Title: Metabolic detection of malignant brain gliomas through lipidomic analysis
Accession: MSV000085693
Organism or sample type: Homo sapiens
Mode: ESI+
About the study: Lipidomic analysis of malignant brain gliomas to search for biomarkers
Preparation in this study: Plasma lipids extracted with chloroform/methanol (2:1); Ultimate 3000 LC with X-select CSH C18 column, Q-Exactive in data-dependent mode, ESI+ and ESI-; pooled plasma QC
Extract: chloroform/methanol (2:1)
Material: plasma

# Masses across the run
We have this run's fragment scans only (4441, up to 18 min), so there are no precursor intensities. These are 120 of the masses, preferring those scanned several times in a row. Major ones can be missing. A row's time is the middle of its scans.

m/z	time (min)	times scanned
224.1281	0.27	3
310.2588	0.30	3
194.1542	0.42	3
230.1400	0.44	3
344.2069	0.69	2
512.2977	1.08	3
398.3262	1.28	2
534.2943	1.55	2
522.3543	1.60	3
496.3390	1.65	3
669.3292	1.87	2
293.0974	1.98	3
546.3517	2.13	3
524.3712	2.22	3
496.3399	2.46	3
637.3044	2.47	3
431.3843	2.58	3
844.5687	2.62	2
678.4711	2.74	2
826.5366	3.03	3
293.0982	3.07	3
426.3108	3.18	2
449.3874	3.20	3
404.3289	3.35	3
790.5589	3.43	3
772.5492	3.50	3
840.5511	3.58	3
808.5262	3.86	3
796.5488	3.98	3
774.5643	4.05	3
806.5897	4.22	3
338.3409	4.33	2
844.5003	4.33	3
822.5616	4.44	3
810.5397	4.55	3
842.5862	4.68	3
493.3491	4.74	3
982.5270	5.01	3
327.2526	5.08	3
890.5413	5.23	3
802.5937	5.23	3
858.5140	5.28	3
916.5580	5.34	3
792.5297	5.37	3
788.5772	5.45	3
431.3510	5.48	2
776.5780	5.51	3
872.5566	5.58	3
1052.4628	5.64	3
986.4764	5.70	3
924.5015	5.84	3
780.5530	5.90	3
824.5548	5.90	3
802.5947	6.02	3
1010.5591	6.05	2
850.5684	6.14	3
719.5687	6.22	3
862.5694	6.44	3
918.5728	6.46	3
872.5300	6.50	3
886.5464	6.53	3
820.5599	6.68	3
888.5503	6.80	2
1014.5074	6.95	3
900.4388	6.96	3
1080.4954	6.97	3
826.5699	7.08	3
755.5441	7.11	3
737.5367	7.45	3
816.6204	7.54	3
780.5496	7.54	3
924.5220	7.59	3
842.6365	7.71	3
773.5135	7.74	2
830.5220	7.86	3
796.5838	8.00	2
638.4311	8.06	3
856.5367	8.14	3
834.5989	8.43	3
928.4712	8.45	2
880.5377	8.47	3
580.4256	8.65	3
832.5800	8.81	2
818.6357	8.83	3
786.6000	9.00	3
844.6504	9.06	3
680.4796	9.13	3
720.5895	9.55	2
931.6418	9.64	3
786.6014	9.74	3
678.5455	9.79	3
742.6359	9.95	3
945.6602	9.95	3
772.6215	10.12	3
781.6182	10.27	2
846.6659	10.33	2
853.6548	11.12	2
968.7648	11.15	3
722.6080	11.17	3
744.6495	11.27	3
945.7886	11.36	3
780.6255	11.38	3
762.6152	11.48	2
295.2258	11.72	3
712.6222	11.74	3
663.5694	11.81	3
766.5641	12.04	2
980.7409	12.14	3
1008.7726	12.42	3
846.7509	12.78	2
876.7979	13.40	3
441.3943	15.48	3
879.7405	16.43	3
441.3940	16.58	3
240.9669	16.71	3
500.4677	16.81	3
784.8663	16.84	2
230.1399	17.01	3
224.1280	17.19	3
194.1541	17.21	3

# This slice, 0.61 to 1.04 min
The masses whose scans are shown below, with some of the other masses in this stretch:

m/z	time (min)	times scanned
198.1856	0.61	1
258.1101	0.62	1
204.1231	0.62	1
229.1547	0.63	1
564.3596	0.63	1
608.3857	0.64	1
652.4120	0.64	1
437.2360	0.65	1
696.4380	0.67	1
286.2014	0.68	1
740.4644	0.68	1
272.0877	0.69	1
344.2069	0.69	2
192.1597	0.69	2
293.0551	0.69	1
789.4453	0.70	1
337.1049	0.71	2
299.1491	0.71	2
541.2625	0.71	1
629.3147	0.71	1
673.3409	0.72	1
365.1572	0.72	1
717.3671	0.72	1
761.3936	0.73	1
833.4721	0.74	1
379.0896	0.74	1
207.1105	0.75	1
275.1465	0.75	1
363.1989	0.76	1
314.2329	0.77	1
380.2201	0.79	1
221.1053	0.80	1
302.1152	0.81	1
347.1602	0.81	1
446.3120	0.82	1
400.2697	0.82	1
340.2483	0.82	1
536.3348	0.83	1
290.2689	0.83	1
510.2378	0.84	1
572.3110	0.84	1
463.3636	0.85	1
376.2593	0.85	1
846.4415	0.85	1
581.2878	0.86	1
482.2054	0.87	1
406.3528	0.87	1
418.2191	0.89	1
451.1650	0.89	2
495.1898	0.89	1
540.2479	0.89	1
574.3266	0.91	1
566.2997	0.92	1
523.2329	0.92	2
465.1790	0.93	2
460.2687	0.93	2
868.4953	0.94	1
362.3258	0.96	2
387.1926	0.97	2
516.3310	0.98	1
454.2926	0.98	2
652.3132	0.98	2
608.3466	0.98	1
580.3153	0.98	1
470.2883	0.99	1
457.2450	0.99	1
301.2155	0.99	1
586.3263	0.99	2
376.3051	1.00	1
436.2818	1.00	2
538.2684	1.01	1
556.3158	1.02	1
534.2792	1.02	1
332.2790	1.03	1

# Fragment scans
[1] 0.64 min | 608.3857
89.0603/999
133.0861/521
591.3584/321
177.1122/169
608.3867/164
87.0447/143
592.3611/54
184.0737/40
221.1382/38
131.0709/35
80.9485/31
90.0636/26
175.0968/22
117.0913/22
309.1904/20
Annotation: C26H54O14, [M+NH4]+: HO-PEG13-OH or an isomer (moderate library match). OCCOCCOCCOCCOCCOCCOCCOCCOCCOCCOCCOCCOCCO.
Fragment ions: m/z 608.3867 C26H58NO14+ (precursor) | m/z 309.1904 C14H29O7+ | m/z 221.1382 C10H21O5+ | m/z 177.1122 C8H17O4+ | m/z 133.0861 C6H13O3+ | m/z 117.0913 C6H13O2+ | m/z 89.0603 C4H9O2+ | m/z 87.0447 C4H7O2+

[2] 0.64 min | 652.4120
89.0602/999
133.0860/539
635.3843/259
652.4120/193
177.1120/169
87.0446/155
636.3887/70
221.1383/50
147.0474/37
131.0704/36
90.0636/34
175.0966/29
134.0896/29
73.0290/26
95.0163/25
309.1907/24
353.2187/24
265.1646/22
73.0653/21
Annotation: C28H58O15, [M+NH4]+: HO-PEG14-OH or an isomer (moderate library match). OCCOCCOCCOCCOCCOCCOCCOCCOCCOCCOCCOCCOCCOCCO.
Fragment ions: m/z 652.4120 C28H62NO15+ (precursor) | m/z 353.2187 C16H33O8+ | m/z 221.1383 C10H21O5+ | m/z 177.1120 C8H17O4+ | m/z 175.0966 C8H15O4+ | m/z 133.0860 C6H13O3+ | m/z 131.0704 C6H11O3+ | m/z 89.0602 C4H9O2+ | m/z 87.0446 C4H7O2+ | m/z 73.0653 C4H9O+

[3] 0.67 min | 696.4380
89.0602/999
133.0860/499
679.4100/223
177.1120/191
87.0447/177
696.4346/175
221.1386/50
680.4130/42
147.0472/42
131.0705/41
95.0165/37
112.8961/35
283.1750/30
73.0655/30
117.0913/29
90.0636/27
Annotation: [M+NH4]+ of C30H62O16, probably HO-PEG15-OH, OCCOCCOCCOCCOCCOCCOCCOCCOCCOCCOCCOCCOCCOCCOCCO. Class: Organooxygen compounds.
Chance of each structure for C30H62O16 [M+NH4]+: HO-PEG15-OH, OCCOCCOCCOCCOCCOCCOCCOCCOCCOCCOCCOCCOCCOCCOCCO (87%) | other (13%)
Fragment ions: m/z 696.4346 C30H66NO16+ (precursor) | m/z 679.4100 C30H63O16+ (loss of NH3) | m/z 221.1386 C10H21O5+ | m/z 177.1120 C8H17O4+ | m/z 133.0860 C6H13O3+ | m/z 131.0705 C6H11O3+ | m/z 89.0602 C4H9O2+ | m/z 87.0447 C4H7O2+

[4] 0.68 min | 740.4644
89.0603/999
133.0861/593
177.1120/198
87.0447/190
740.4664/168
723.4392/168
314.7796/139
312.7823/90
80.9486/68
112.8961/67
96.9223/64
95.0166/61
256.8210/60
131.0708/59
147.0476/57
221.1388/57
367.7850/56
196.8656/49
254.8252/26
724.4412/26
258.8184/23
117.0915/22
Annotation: [M+NH4]+ of C32H66O17, probably HO-PEG16-OH, OCCOCCOCCOCCOCCOCCOCCOCCOCCOCCOCCOCCOCCOCCOCCOCCO. Class: Organooxygen compounds.
Chance of each structure for C32H66O17 [M+NH4]+: HO-PEG16-OH, OCCOCCOCCOCCOCCOCCOCCOCCOCCOCCOCCOCCOCCOCCOCCOCCO (79%) | other (21%)
Fragment ions: m/z 740.4664 C32H70NO17+ (precursor) | m/z 723.4392 C32H67O17+ (loss of NH3) | m/z 221.1388 C10H21O5+ | m/z 177.1120 C8H17O4+ | m/z 133.0861 C6H13O3+ | m/z 131.0708 C6H11O3+ | m/z 89.0603 C4H9O2+ | m/z 87.0447 C4H7O2+

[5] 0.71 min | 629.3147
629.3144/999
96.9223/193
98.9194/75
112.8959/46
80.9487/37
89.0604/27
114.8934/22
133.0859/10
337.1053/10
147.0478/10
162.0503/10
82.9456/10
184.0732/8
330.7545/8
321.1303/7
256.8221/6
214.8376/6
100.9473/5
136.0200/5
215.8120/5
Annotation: Elutes with scan 1, and the two masses fit one molecule, C26H54O14, as [M+NH4]+ there and [M+K]+ here. The ion is then C26H54KO14+.

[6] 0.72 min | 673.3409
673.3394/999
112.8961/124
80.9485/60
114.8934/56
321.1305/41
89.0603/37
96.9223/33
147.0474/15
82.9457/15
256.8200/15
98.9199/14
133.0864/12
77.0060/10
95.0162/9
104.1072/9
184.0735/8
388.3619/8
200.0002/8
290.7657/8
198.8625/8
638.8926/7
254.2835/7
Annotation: Elutes with scan 2, and together they fit one molecule, C28H58O15, as [M+NH4]+ there and [M+K]+ here. The ion is then C28H58KO15+.

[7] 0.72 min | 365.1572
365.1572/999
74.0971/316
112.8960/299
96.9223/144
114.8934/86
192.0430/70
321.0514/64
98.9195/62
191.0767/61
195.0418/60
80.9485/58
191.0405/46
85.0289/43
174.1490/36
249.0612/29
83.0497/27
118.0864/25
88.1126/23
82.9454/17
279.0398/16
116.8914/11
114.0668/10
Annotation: Fragments with one fitting formula: 118.0864 C5H12NO2+, 88.1126 C5H14N+, 85.0289 C4H5O2+, 74.0971 C4H12N+.

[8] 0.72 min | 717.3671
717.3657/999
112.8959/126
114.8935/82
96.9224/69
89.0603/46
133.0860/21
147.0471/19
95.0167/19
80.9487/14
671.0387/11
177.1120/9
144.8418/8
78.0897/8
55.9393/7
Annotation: Elutes with scan 3, and together they fit one molecule, C30H62O16, as [M+NH4]+ there and [M+K]+ here. The ion is then C30H62KO16+.

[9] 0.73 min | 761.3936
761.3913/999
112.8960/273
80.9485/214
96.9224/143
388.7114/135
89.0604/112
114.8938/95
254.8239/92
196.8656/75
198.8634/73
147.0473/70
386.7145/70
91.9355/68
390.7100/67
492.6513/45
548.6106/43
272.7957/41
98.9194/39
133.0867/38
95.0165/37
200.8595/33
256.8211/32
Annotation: Appears at about the same time as scan 4, and together they fit one molecule, C32H66O17, as [M+NH4]+ there and [M+K]+ here. Without that clue: Fragments with one fitting formula: 133.0867 C6H13O3+, 89.0604 C4H9O2+.

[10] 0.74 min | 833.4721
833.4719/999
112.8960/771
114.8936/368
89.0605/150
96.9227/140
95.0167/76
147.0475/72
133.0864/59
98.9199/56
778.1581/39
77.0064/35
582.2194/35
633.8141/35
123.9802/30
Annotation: Tentative composition C36H74NaO19+. Another ion of the same compound would help confirm this. Some main peaks are unassigned, so the spectrum may be mixed.

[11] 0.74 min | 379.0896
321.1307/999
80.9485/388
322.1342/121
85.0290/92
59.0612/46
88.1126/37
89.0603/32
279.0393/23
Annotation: Likely metal adduct ion.

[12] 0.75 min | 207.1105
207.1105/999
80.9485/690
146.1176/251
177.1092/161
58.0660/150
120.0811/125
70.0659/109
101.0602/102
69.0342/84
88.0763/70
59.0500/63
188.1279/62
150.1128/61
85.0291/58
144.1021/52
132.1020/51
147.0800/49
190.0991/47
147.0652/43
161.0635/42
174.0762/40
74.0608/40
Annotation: Fragments with one fitting formula: 150.1128 C6H16NO3+, 88.0763 C4H10NO+, 85.0291 C4H5O2+, 74.0608 C3H8NO+, 70.0659 C4H8N+, 69.0342 C4H5O+, 59.0500 C3H7O+, 58.0660 C3H8N+.

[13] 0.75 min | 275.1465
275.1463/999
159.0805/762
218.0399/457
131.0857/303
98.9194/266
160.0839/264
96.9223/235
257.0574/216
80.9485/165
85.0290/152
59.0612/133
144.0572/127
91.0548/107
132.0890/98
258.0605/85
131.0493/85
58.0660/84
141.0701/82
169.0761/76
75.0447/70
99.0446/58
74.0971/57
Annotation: Fragments with one fitting formula: 141.0701 C11H9+, 131.0857 C10H11+, 91.0548 C7H7+, 75.0447 C3H7O2+, 74.0971 C4H12N+, 59.0612 C2H7N2+, 58.0660 C3H8N+.

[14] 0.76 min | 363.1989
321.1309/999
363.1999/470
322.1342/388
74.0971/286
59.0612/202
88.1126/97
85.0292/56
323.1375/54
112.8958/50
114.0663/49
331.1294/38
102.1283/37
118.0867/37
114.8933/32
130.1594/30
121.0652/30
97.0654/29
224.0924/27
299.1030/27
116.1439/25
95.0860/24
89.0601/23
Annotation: Fragments with one fitting formula: 88.1126 C5H14N+, 85.0292 C4H5O2+, 74.0971 C4H12N+, 59.0612 C2H7N2+.

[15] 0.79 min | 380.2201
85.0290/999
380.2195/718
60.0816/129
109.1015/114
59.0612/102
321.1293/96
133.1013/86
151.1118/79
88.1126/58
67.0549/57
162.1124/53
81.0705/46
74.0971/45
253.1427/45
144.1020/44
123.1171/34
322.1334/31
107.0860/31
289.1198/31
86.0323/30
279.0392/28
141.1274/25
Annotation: Fragments with one fitting formula: 133.1013 C10H13+, 109.1015 C8H13+, 88.1126 C5H14N+, 85.0290 C4H5O2+, 67.0549 C5H7+, 60.0816 C3H10N+, 59.0612 C2H7N2+.

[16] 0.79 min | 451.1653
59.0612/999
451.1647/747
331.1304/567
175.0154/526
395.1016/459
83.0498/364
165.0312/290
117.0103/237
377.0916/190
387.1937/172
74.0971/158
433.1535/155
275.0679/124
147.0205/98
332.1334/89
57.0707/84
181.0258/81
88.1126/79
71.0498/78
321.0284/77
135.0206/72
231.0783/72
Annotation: Fragments with one fitting formula: 88.1126 C5H14N+, 83.0498 C5H7O+, 74.0971 C4H12N+, 71.0498 C4H7O+, 59.0612 C2H7N2+, 57.0707 C4H9+. Candidate ion formulas, none certain: C21H28N2O7P+, score 0.11.

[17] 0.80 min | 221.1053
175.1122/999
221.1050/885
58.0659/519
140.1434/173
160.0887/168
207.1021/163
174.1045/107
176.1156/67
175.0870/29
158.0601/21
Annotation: Fragments with one fitting formula: 140.1434 C9H18N+, 58.0659 C3H8N+.

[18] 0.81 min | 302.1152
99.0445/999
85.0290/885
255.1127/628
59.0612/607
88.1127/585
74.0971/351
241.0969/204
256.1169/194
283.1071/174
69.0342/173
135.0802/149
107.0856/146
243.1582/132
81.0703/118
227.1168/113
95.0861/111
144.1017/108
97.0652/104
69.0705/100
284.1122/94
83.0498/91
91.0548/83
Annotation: Fragments with one fitting formula: 107.0856 C8H11+, 95.0861 C7H11+, 91.0548 C7H7+, 88.1127 C5H14N+, 85.0290 C4H5O2+, 83.0498 C5H7O+, 81.0703 C6H9+, 74.0971 C4H12N+, 69.0705 C5H9+, 69.0342 C4H5O+, 59.0612 C2H7N2+.

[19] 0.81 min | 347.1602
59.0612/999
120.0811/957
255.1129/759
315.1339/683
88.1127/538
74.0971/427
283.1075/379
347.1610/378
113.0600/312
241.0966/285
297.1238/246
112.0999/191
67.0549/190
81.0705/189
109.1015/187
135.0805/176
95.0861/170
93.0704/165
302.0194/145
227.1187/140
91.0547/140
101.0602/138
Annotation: Tentative composition C18H23N2O5+.
Fragment ions: m/z 347.1610 C18H23N2O5+ (precursor) | m/z 315.1339 C17H19N2O4+ (loss of CH4O) | m/z 297.1238 C17H17N2O3+ | m/z 283.1075 C16H15N2O3+ | m/z 255.1129 C15H15N2O2+ (loss of C3H8O3) | m/z 241.0966 C14H13N2O2+ | m/z 227.1187 C14H15N2O+ | m/z 135.0805 C9H11O+ | m/z 120.0811 C8H10N+ | m/z 113.0600 C6H9O2+ | m/z 109.1015 C8H13+ | m/z 101.0602 C5H9O2+ | m/z 95.0861 C7H11+ | m/z 93.0704 C7H9+ | m/z 91.0547 C7H7+ | m/z 88.1127 C5H14N+ | m/z 81.0705 C6H9+ | m/z 74.0971 C4H12N+ | m/z 67.0549 C5H7+ | m/z 59.0612 C2H7N2+

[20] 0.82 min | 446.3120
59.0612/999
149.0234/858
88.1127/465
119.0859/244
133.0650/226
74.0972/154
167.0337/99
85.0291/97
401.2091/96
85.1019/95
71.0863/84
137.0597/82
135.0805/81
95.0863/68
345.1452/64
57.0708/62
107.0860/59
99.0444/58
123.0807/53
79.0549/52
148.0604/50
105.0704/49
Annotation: Fragments with one fitting formula: 119.0859 C9H11+, 107.0860 C8H11+, 95.0863 C7H11+, 88.1127 C5H14N+, 85.1019 C6H13+, 85.0291 C4H5O2+, 79.0549 C6H7+, 74.0972 C4H12N+, 71.0863 C5H11+, 59.0612 C2H7N2+, 57.0708 C4H9+.

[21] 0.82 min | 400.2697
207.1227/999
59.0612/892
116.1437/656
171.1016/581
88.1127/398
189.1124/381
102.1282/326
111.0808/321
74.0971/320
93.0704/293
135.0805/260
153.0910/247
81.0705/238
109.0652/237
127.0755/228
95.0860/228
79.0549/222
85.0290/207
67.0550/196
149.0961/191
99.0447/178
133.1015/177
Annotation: Fragments with one fitting formula: 133.1015 C10H13+, 116.1437 C7H18N+, 102.1282 C6H16N+, 99.0447 C5H7O2+, 95.0860 C7H11+, 93.0704 C7H9+, 88.1127 C5H14N+, 85.0290 C4H5O2+, 81.0705 C6H9+, 79.0549 C6H7+, 74.0971 C4H12N+, 67.0550 C5H7+, 59.0612 C2H7N2+.

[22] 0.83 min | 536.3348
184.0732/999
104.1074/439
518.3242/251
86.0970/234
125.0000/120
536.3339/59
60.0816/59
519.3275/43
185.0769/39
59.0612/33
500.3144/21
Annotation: A weak lead: LPC 18:2;O, C26H50NO8P, [M+H]+.
Fragment ions: m/z 536.3339 C26H51NO8P+ (precursor) | m/z 518.3242 C26H49NO7P+ (loss of H2O) | m/z 125.0000 C2H6O4P+ | m/z 104.1074 C5H14NO+ | m/z 86.0970 C5H12N+ | m/z 60.0816 C3H10N+

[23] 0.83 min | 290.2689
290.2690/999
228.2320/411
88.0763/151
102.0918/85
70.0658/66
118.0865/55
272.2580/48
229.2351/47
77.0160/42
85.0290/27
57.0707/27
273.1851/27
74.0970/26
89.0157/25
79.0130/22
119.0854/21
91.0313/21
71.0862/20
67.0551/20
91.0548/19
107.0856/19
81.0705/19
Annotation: [M+H]+ of C16H35NO3; a weak lead is 2-[decyl-[2-(2-hydroxyethoxy)ethyl]amino]ethanol, CCCCCCCCCCN(CCO)CCOCCO or something close to it.
Fragment ions: m/z 290.2690 C16H36NO3+ (precursor) | m/z 272.2580 C16H34NO2+ (loss of H2O) | m/z 228.2320 C14H30NO+ (loss of C2H6O2) | m/z 119.0854 C9H11+ | m/z 118.0865 C5H12NO2+ | m/z 107.0856 C8H11+ | m/z 102.0918 C5H12NO+ | m/z 91.0548 C7H7+ | m/z 88.0763 C4H10NO+ | m/z 85.0290 C4H5O2+ | m/z 81.0705 C6H9+ | m/z 74.0970 C4H12N+ | m/z 71.0862 C5H11+ | m/z 70.0658 C4H8N+ | m/z 67.0551 C5H7+ | m/z 57.0707 C4H9+

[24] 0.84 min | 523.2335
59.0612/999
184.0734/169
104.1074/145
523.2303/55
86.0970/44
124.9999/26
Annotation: Tentative composition C22H41N2O8P2+. Another ion of the same compound would help confirm this.
Fragment ions: m/z 523.2303 C22H41N2O8P2+ (precursor) | m/z 104.1074 C5H14NO+ | m/z 86.0970 C5H12N+ | m/z 59.0612 C2H7N2+

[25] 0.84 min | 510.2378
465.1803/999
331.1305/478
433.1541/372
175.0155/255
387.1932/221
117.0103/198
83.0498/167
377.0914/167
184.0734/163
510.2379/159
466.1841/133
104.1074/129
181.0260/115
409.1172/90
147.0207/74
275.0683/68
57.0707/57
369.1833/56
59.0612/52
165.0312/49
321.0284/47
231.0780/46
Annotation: Neutral losses: C2H7N to 465.1803. Fragments with one fitting formula: 104.1074 C5H14NO+, 83.0498 C5H7O+, 59.0612 C2H7N2+, 57.0707 C4H9+.

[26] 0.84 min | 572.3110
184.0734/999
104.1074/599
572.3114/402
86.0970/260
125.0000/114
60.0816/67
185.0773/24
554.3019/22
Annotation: Fragments with one fitting formula: 104.1074 C5H14NO+, 86.0970 C5H12N+, 60.0816 C3H10N+.

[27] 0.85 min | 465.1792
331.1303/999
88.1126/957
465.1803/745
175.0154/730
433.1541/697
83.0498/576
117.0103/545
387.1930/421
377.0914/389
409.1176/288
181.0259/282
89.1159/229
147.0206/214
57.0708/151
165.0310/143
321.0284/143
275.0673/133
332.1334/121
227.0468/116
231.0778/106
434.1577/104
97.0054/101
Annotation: Tentative composition C20H35O8P2+. Another ion of the same compound would help confirm this.
Fragment ions: m/z 465.1803 C20H35O8P2+ (precursor) | m/z 433.1541 C19H31O7P2+ (loss of CH4O) | m/z 409.1176 C16H27O8P2+ (loss of C4H8) | m/z 377.0914 C15H23O7P2+ (loss of C5H12O) | m/z 321.0284 C11H15O7P2+ | m/z 231.0778 C10H16O4P+ | m/z 227.0468 C10H12O4P+ | m/z 181.0259 C5H10O5P+ | m/z 175.0154 C6H8O4P+ | m/z 165.0310 C5H10O4P+ | m/z 147.0206 C5H8O3P+ | m/z 97.0054 CH6O3P+ | m/z 83.0498 C5H7O+ | m/z 57.0708 C4H9+

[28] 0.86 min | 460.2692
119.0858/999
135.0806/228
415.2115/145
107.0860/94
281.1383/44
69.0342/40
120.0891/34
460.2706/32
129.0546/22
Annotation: Neutral losses: C2H7N to 415.2115. Candidate ion formulas, none certain: C26H38NO6+, score 0.62. Under C26H38NO6+: assigned ions: 415.2115 C24H31O6+, 281.1383 C15H21O5+, 135.0806 C9H11O+, 119.0858 C9H11+, 107.0860 C8H11+, 69.0342 C4H5O+. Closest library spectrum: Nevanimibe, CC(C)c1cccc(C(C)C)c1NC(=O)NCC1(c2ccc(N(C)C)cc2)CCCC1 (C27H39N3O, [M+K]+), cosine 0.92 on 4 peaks; too weak to name it.

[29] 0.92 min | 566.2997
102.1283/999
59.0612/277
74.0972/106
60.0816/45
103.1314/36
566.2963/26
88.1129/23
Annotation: Fragments with one fitting formula: 102.1283 C6H16N+, 74.0972 C4H12N+, 59.0612 C2H7N2+.

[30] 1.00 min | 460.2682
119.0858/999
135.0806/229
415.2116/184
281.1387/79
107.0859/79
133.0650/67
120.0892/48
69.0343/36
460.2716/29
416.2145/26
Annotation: Neutral losses: C2H7N to 415.2116. Candidate ion formulas, none certain: C26H38NO6+, score 0.61. Under C26H38NO6+: assigned ions: 415.2116 C24H31O6+, 281.1387 C15H21O5+, 135.0806 C9H11O+, 133.0650 C9H9O+, 119.0858 C9H11+, 107.0859 C8H11+.

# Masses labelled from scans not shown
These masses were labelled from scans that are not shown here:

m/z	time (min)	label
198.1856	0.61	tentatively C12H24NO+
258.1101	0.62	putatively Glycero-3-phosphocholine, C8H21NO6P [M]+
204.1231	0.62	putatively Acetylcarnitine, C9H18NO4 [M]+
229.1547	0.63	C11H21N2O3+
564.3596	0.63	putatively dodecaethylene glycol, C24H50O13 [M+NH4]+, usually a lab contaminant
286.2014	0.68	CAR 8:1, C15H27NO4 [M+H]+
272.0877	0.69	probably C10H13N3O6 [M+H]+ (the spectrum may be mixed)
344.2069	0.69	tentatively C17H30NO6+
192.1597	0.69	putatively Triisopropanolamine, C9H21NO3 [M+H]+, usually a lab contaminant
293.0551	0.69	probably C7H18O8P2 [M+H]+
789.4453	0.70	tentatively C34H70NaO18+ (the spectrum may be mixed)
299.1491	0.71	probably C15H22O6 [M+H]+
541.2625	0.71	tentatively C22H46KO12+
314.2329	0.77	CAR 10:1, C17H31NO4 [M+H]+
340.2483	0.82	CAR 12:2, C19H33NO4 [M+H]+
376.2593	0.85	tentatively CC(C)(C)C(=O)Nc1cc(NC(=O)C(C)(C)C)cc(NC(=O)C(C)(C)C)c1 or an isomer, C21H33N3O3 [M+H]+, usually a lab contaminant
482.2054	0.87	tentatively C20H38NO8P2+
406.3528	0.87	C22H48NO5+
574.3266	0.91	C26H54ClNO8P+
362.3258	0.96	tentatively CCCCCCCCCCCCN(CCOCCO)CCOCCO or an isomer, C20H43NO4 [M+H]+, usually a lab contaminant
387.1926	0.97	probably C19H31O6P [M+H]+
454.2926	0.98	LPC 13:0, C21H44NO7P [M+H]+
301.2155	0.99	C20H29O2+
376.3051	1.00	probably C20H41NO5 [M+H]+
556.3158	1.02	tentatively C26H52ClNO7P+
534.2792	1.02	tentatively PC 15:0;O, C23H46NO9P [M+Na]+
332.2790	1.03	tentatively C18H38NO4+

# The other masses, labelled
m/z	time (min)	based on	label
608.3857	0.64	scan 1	tentatively HO-PEG13-OH or an isomer, C26H54O14 [M+NH4]+, usually a lab contaminant
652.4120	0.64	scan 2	tentatively HO-PEG14-OH or an isomer, C28H58O15 [M+NH4]+, usually a lab contaminant
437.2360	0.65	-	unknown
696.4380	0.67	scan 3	likely HO-PEG15-OH, C30H62O16 [M+NH4]+, usually a lab contaminant
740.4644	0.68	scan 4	likely HO-PEG16-OH, C32H66O17 [M+NH4]+, usually a lab contaminant
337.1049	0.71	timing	probably [M+K]+ of the molecule that gives 299.1491 (C15H22O6)
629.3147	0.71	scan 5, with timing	probably [M+K]+ of the molecule that gives 608.3857 (tentatively HO-PEG13-OH or an isomer), usually a lab contaminant
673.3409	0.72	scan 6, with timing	probably [M+K]+ of the molecule that gives 652.4120 (tentatively HO-PEG14-OH or an isomer), usually a lab contaminant
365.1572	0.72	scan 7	unknown
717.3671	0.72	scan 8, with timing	probably [M+K]+ of the molecule that gives 696.4380 (likely HO-PEG15-OH), usually a lab contaminant
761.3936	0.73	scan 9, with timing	probably [M+K]+ of the molecule that gives 740.4644 (likely HO-PEG16-OH), usually a lab contaminant
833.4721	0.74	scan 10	tentatively C36H74NaO19+ (the spectrum may be mixed)
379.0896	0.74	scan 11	probably a metal adduct ion
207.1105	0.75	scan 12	unknown
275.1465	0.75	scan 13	unknown
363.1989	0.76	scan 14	unknown
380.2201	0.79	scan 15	unknown
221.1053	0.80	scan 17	unknown
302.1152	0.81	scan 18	unknown
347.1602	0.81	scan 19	tentatively C18H23N2O5+
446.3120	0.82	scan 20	unknown
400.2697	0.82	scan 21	unknown
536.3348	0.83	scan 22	tentatively LPC 18:2;O, C26H50NO8P [M+H]+
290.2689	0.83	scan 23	tentatively 2-[decyl-[2-(2-hydroxyethoxy)ethyl]amino]ethanol or an isomer, C16H35NO3 [M+H]+, usually a lab contaminant
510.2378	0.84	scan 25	unknown
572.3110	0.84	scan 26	unknown
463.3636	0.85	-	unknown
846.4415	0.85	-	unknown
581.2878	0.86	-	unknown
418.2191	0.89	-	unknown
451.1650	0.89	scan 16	unknown
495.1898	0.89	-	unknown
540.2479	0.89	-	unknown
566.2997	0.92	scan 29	unknown
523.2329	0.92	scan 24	tentatively C22H41N2O8P2+
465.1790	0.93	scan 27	tentatively C20H35O8P2+
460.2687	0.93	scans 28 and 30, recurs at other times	unknown (perhaps background, or a peak's tail)
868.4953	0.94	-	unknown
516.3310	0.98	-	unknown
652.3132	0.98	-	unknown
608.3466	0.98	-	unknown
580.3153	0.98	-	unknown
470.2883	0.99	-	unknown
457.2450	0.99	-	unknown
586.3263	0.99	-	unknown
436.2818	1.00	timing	probably [M+H-H2O]+ of the molecule that gives 454.2926 (LPC 13:0)
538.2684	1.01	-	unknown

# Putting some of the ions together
- At 0.64 min, 2 masses probably come from one molecule, tentatively HO-PEG13-OH or an isomer (C26H54O14), usually a lab contaminant: 608.3857 [M+NH4]+ and 629.3147 [M+K]+.
- At 0.64 min, 2 masses probably come from one molecule, tentatively HO-PEG14-OH or an isomer (C28H58O15), usually a lab contaminant: 652.4120 [M+NH4]+ and 673.3409 [M+K]+.
- At 0.67 min, 2 masses probably come from one molecule, likely HO-PEG15-OH (C30H62O16), usually a lab contaminant: 696.4380 [M+NH4]+ and 717.3671 [M+K]+.
- At 0.68 min, 2 masses probably come from one molecule, likely HO-PEG16-OH (C32H66O17), usually a lab contaminant: 740.4644 [M+NH4]+ and 761.3936 [M+K]+.
- At 0.71 min, 2 masses probably come from one molecule, C15H22O6: 299.1491 [M+H]+ and 337.1049 [M+K]+.
- At 0.98 min, 2 masses probably come from one molecule, LPC 13:0 (C21H44NO7P): 454.2926 [M+H]+ and 436.2818 [M+H-H2O]+.